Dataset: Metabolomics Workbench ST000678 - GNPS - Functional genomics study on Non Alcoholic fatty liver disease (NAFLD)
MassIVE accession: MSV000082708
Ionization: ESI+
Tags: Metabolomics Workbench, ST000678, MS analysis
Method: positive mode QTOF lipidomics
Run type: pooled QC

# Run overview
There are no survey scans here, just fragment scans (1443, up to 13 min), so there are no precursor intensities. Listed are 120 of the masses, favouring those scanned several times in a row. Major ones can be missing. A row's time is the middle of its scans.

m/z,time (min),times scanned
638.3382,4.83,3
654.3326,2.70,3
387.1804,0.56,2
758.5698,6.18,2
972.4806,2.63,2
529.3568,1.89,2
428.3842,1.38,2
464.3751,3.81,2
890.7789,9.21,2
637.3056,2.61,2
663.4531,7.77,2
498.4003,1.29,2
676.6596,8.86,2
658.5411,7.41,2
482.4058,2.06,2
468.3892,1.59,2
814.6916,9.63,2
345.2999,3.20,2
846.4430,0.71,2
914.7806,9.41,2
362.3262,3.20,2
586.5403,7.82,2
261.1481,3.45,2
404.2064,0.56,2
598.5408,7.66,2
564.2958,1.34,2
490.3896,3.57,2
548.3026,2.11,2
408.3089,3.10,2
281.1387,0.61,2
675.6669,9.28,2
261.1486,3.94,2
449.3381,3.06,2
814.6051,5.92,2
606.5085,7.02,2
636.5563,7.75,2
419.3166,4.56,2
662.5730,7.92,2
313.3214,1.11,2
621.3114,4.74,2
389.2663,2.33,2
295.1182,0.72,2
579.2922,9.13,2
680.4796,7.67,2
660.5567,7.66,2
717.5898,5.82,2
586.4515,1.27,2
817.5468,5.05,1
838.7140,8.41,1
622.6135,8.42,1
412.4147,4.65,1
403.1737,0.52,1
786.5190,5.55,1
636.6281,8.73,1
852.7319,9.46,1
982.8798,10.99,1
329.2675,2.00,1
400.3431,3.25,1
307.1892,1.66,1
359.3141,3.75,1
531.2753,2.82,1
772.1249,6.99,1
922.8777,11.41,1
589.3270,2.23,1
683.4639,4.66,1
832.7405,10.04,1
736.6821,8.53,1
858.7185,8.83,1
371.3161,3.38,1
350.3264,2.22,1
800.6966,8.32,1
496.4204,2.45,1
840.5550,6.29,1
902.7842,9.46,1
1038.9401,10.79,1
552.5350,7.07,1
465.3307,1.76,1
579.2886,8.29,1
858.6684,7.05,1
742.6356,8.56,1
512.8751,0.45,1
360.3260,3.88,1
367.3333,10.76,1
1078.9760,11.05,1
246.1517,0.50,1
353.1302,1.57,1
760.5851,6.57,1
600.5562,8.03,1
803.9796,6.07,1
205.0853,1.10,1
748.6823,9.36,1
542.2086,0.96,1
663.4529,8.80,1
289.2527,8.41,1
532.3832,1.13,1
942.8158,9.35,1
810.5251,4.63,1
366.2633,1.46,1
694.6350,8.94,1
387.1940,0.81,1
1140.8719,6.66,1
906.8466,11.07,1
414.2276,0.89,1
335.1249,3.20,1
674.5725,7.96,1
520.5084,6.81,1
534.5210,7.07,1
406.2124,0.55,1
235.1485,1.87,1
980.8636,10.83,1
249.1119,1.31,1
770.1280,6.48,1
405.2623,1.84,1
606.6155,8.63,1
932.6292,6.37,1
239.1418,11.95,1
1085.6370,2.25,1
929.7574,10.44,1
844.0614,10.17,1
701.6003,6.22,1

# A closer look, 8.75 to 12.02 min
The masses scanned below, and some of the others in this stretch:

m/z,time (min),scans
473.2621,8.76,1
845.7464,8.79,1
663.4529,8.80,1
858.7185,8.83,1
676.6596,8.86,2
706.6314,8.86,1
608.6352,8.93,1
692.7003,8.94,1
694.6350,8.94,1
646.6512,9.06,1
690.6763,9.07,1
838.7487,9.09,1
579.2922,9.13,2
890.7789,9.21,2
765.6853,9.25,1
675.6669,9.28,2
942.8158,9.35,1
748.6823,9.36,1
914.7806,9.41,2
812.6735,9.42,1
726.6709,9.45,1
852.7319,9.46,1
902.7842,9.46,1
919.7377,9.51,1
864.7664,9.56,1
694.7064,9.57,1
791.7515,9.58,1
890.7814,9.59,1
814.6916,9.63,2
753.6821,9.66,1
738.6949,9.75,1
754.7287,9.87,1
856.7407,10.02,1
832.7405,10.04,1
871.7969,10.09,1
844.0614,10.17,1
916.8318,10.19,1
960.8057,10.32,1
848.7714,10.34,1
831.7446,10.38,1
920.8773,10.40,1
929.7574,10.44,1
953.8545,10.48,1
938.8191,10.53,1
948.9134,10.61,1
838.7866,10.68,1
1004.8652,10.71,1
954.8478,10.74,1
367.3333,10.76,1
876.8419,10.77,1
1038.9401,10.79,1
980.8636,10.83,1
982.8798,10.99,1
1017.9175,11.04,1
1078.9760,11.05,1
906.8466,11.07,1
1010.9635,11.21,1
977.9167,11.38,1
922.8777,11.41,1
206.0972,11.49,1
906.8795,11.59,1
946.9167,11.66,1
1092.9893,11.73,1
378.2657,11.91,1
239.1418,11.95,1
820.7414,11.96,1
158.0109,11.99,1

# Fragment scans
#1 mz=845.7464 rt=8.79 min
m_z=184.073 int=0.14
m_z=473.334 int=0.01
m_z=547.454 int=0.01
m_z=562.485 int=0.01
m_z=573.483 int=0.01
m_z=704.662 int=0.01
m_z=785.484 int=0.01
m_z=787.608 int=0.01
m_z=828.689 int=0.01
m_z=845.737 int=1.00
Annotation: Lipid: SM 44:0;O2 (C49H101N2O6P, [M+H]+).
Peak assignments:
184.073: C5H15NO4P+
845.737: C49H102N2O6P+ (precursor)

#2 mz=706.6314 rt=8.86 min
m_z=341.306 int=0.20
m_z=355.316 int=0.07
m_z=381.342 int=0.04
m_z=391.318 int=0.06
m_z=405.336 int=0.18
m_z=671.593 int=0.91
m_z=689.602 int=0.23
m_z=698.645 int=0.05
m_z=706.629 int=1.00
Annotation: The ion is C42H85NNaO5+. Another ion of the same compound would help confirm this. (p = 0.93).
Peak assignments:
341.306: C21H41O3+
391.318: C23H44NaO3+
689.602: C42H82NaO5+
706.629: C42H85NNaO5+ (precursor)

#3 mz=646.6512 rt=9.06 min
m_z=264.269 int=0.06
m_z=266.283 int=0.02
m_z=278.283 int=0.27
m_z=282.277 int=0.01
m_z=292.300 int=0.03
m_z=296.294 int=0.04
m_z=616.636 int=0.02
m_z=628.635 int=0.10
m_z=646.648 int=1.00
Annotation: C43H84NO2+; most likely C43H85NO3 as [M+H-H2O]+. No structure assigned. (p = 0.99). Likely class: Sphingolipids.
Peak assignments:
264.269: C18H34N+
266.283: C18H36N+
278.283: C19H36N+
282.277: C18H36NO+
292.300: C20H38N+
296.294: C19H38NO+
616.636: C42H82NO+
628.635: C43H82NO+
646.648: C43H84NO2+ (precursor)

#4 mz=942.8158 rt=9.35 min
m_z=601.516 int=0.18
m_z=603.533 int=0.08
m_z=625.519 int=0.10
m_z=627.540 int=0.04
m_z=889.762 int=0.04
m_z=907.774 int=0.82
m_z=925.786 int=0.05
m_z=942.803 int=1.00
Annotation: C59H108NO7+; most likely C59H104O7 as [M+NH4]+. No structure assigned. (p = 0.73).
Peak assignments:
601.516: C39H69O4+
603.533: C39H71O4+
625.519: C41H69O4+
889.762: C59H101O5+
907.774: C59H103O6+
925.786: C59H105O7+
942.803: C59H108NO7+ (precursor)

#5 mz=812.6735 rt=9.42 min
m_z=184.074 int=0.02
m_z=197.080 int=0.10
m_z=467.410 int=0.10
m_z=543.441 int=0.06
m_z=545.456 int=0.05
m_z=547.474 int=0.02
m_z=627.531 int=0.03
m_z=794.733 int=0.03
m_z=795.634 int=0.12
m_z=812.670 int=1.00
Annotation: Level 4: C51H90NO6+.
Peak assignments:
197.080: C10H13O4+
467.410: C29H55O4+
543.441: C35H59O4+
545.456: C35H61O4+
627.531: C41H71O4+
812.670: C51H90NO6+ (precursor)

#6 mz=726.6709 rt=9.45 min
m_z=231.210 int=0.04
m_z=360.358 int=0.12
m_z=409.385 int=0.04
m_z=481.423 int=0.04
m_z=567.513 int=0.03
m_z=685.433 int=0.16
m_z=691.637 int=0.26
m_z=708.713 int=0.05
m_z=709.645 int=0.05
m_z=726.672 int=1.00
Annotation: Mass differences fit NH3 to 709.645.

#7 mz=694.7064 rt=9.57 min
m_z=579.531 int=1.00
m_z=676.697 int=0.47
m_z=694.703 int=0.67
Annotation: Tentative composition C45H92NO3+.

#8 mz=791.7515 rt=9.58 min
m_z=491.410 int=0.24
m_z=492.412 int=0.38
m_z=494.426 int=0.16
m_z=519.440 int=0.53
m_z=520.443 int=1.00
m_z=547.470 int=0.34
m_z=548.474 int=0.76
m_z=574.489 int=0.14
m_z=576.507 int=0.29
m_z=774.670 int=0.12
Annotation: Tentative composition C51H99O5+. Some main peaks are unassigned, so the spectrum may be mixed.

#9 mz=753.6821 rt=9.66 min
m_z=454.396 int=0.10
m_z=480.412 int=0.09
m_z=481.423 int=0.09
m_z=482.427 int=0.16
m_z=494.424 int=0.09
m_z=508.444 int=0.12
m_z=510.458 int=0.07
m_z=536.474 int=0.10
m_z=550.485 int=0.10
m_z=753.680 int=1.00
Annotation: Tentative composition C46H90NO6+. The selected precursor is its M+1 isotope peak.

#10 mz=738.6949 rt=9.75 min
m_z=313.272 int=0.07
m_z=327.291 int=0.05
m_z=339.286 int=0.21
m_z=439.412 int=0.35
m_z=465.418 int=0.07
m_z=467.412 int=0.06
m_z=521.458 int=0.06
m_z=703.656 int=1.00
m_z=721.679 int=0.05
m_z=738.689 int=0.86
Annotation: Mass differences fit H2O + NH3 to 703.656. Ranked ion formulas (unconfirmed): C46H92NO5+ 0.46.

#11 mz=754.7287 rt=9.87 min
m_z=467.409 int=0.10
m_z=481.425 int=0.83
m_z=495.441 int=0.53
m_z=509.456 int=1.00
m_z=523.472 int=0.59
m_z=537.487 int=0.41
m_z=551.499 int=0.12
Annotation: The ion is C47H96NO5+. Some main peaks are unassigned, so the spectrum may be mixed.

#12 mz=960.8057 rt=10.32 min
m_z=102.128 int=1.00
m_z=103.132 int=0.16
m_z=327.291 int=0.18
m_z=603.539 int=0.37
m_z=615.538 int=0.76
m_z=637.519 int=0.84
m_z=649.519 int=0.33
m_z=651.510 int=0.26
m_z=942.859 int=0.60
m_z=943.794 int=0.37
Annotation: Tentative composition C62H106NO6+. (p = 0.74). Likely class: Glycerolipids.
Peak assignments:
327.291: C20H39O3+
637.519: C42H69O4+
649.519: C43H69O4+
943.794: C62H105NO5+•

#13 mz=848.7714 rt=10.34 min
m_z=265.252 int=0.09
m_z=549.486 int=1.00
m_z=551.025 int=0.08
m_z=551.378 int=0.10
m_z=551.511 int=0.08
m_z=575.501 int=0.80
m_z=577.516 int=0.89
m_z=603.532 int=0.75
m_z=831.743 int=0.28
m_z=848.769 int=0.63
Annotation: [M+NH4]+ of TG 50:2, C53H98O6 (rule-based lipid annotation). Sum composition; the individual chains are not resolved.
Peak assignments:
265.252: C18H33O+
549.486: C35H65O4+
575.501: C37H67O4+
577.516: C37H69O4+
603.532: C39H71O4+
831.743: C53H99O6+
848.769: C53H102NO6+ (precursor)

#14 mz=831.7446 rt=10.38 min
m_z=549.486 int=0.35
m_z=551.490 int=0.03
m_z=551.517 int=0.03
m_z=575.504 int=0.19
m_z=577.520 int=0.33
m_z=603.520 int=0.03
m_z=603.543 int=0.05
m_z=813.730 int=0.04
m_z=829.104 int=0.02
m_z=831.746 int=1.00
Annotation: Elutes with scan 13, and the two masses fit one molecule, C53H98O6, as [M+NH4]+ there and [M+H]+ here. The ion is then C53H99O6+.
Peak assignments:
549.486: C35H65O4+
575.504: C37H67O4+
577.520: C37H69O4+
813.730: C53H97O5+
831.746: C53H99O6+ (precursor)

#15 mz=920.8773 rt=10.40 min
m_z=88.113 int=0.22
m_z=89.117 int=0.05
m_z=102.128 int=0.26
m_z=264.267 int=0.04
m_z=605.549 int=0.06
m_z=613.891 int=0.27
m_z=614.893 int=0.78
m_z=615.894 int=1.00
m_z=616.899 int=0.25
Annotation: Fragments with one fitting formula: 102.128 C6H16N+, 88.113 C5H14N+.

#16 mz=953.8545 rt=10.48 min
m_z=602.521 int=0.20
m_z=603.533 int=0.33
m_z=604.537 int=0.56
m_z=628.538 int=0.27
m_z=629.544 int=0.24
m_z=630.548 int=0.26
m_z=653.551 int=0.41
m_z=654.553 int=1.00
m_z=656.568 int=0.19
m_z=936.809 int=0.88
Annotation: Tentative composition C62H113O6+.

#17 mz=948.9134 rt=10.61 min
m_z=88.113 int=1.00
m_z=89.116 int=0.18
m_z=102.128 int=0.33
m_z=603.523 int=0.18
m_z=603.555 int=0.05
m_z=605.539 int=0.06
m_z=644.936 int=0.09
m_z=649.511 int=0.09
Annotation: Fragments with one fitting formula: 102.128 C6H16N+, 88.113 C5H14N+.

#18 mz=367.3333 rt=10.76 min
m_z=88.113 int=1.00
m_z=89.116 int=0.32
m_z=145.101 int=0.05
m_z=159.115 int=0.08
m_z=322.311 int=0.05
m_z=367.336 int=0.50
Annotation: Fragments with one fitting formula: 145.101 C11H13+, 88.113 C5H14N+.

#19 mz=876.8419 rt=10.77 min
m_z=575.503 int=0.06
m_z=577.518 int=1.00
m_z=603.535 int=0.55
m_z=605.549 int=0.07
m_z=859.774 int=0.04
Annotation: C56H110NO5+; most likely C56H106O5 as [M+NH4]+. No structure assigned. (p = 0.90).
Peak assignments:
577.518: C37H69O4+
605.549: C39H73O4+

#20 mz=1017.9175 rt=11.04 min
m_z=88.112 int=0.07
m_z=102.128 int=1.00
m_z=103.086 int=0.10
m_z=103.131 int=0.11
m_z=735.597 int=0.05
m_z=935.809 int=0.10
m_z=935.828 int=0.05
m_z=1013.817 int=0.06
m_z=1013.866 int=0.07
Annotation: Fragments with one fitting formula: 103.086 C4H11N2O+, 102.128 C6H16N+, 88.112 C5H14N+.

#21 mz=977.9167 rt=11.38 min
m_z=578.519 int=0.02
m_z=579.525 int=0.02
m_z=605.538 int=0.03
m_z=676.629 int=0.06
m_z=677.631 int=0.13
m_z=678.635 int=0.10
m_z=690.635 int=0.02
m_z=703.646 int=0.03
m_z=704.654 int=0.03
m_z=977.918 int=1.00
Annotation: Tentative composition C61H121N2O6+. Another ion of the same compound would help confirm this. (p = 0.76).
Peak assignments:
605.538: C38H71NO4+•
678.635: C43H84NO4+
690.635: C44H84NO4+
703.646: C45H85NO4+•
704.654: C45H86NO4+
977.918: C61H121N2O6+ (precursor)

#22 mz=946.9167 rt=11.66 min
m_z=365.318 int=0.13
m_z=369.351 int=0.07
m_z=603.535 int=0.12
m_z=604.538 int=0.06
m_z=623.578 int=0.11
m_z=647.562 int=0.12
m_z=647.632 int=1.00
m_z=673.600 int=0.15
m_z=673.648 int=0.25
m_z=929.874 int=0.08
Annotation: Tentative composition C61H120NO5+.
Peak assignments:
365.318: C27H41+
369.351: C27H45+
647.632: C43H83O3+
673.648: C45H85O3+

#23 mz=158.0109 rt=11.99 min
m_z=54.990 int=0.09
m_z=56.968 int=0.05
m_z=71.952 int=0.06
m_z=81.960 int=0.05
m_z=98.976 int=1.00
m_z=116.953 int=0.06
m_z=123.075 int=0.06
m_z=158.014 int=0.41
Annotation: Reads as inorganic or metal-containing ion. (p = 0.80)

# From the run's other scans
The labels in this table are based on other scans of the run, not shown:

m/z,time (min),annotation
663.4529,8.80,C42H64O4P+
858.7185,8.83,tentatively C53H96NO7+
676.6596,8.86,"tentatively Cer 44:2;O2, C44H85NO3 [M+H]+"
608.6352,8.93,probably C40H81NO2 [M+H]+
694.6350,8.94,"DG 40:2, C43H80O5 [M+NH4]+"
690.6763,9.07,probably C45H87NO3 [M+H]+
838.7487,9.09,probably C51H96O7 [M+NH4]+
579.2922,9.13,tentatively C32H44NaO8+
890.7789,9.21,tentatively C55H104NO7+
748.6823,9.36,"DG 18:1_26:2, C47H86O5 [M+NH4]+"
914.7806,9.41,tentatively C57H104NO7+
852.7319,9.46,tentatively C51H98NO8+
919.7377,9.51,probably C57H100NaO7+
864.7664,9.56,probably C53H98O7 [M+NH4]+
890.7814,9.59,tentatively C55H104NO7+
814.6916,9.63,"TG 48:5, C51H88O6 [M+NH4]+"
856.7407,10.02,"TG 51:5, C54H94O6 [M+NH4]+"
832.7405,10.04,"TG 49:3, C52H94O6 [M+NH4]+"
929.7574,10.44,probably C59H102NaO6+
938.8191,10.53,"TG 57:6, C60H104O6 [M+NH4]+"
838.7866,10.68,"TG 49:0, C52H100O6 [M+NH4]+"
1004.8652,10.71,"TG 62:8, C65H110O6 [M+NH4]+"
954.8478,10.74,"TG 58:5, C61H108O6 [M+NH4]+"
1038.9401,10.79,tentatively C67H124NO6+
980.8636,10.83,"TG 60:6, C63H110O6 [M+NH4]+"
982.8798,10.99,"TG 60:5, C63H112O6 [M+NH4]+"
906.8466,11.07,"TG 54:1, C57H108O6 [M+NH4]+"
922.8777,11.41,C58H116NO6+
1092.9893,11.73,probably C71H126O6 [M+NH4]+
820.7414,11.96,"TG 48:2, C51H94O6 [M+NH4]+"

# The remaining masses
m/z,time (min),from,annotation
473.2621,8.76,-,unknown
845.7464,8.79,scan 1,"SM 44:0;O2, C49H101N2O6P [M+H]+"
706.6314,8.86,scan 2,probably C42H85NNaO5+
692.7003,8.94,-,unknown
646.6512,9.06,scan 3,probably C43H85NO3 [M+H-H2O]+
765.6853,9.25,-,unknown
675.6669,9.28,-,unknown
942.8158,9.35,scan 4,probably C59H104O7 [M+NH4]+
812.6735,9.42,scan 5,C51H90NO6+
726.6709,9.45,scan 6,unknown
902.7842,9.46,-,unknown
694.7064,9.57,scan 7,tentatively C45H92NO3+
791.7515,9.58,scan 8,tentatively C51H99O5+ (the spectrum may be mixed)
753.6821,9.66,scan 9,perhaps an isotope peak of C46H90NO6+
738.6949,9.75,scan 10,unknown
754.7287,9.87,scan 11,probably C47H96NO5+ (the spectrum may be mixed)
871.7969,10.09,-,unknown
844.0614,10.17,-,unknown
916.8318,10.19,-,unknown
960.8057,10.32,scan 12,tentatively C62H106NO6+
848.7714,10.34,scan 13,"TG 50:2, C53H98O6 [M+NH4]+"
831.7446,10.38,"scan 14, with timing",probably [M+H]+ of the molecule that gives 848.7714 (TG 50:2)
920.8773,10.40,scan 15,unknown
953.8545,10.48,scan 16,tentatively C62H113O6+
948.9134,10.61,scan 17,unknown
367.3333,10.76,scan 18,unknown
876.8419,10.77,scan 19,probably C56H106O5 [M+NH4]+
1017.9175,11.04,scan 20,unknown
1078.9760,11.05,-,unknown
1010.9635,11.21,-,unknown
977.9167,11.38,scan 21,tentatively C61H121N2O6+
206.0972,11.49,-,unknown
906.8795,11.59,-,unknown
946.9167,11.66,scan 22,tentatively C61H120NO5+
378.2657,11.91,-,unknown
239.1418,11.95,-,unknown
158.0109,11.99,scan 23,probably an inorganic or metal-containing ion

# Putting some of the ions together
- At 10.34 min, 2 masses probably come from one molecule, TG 50:2 (C53H98O6): 848.7714 [M+NH4]+ and 831.7446 [M+H]+.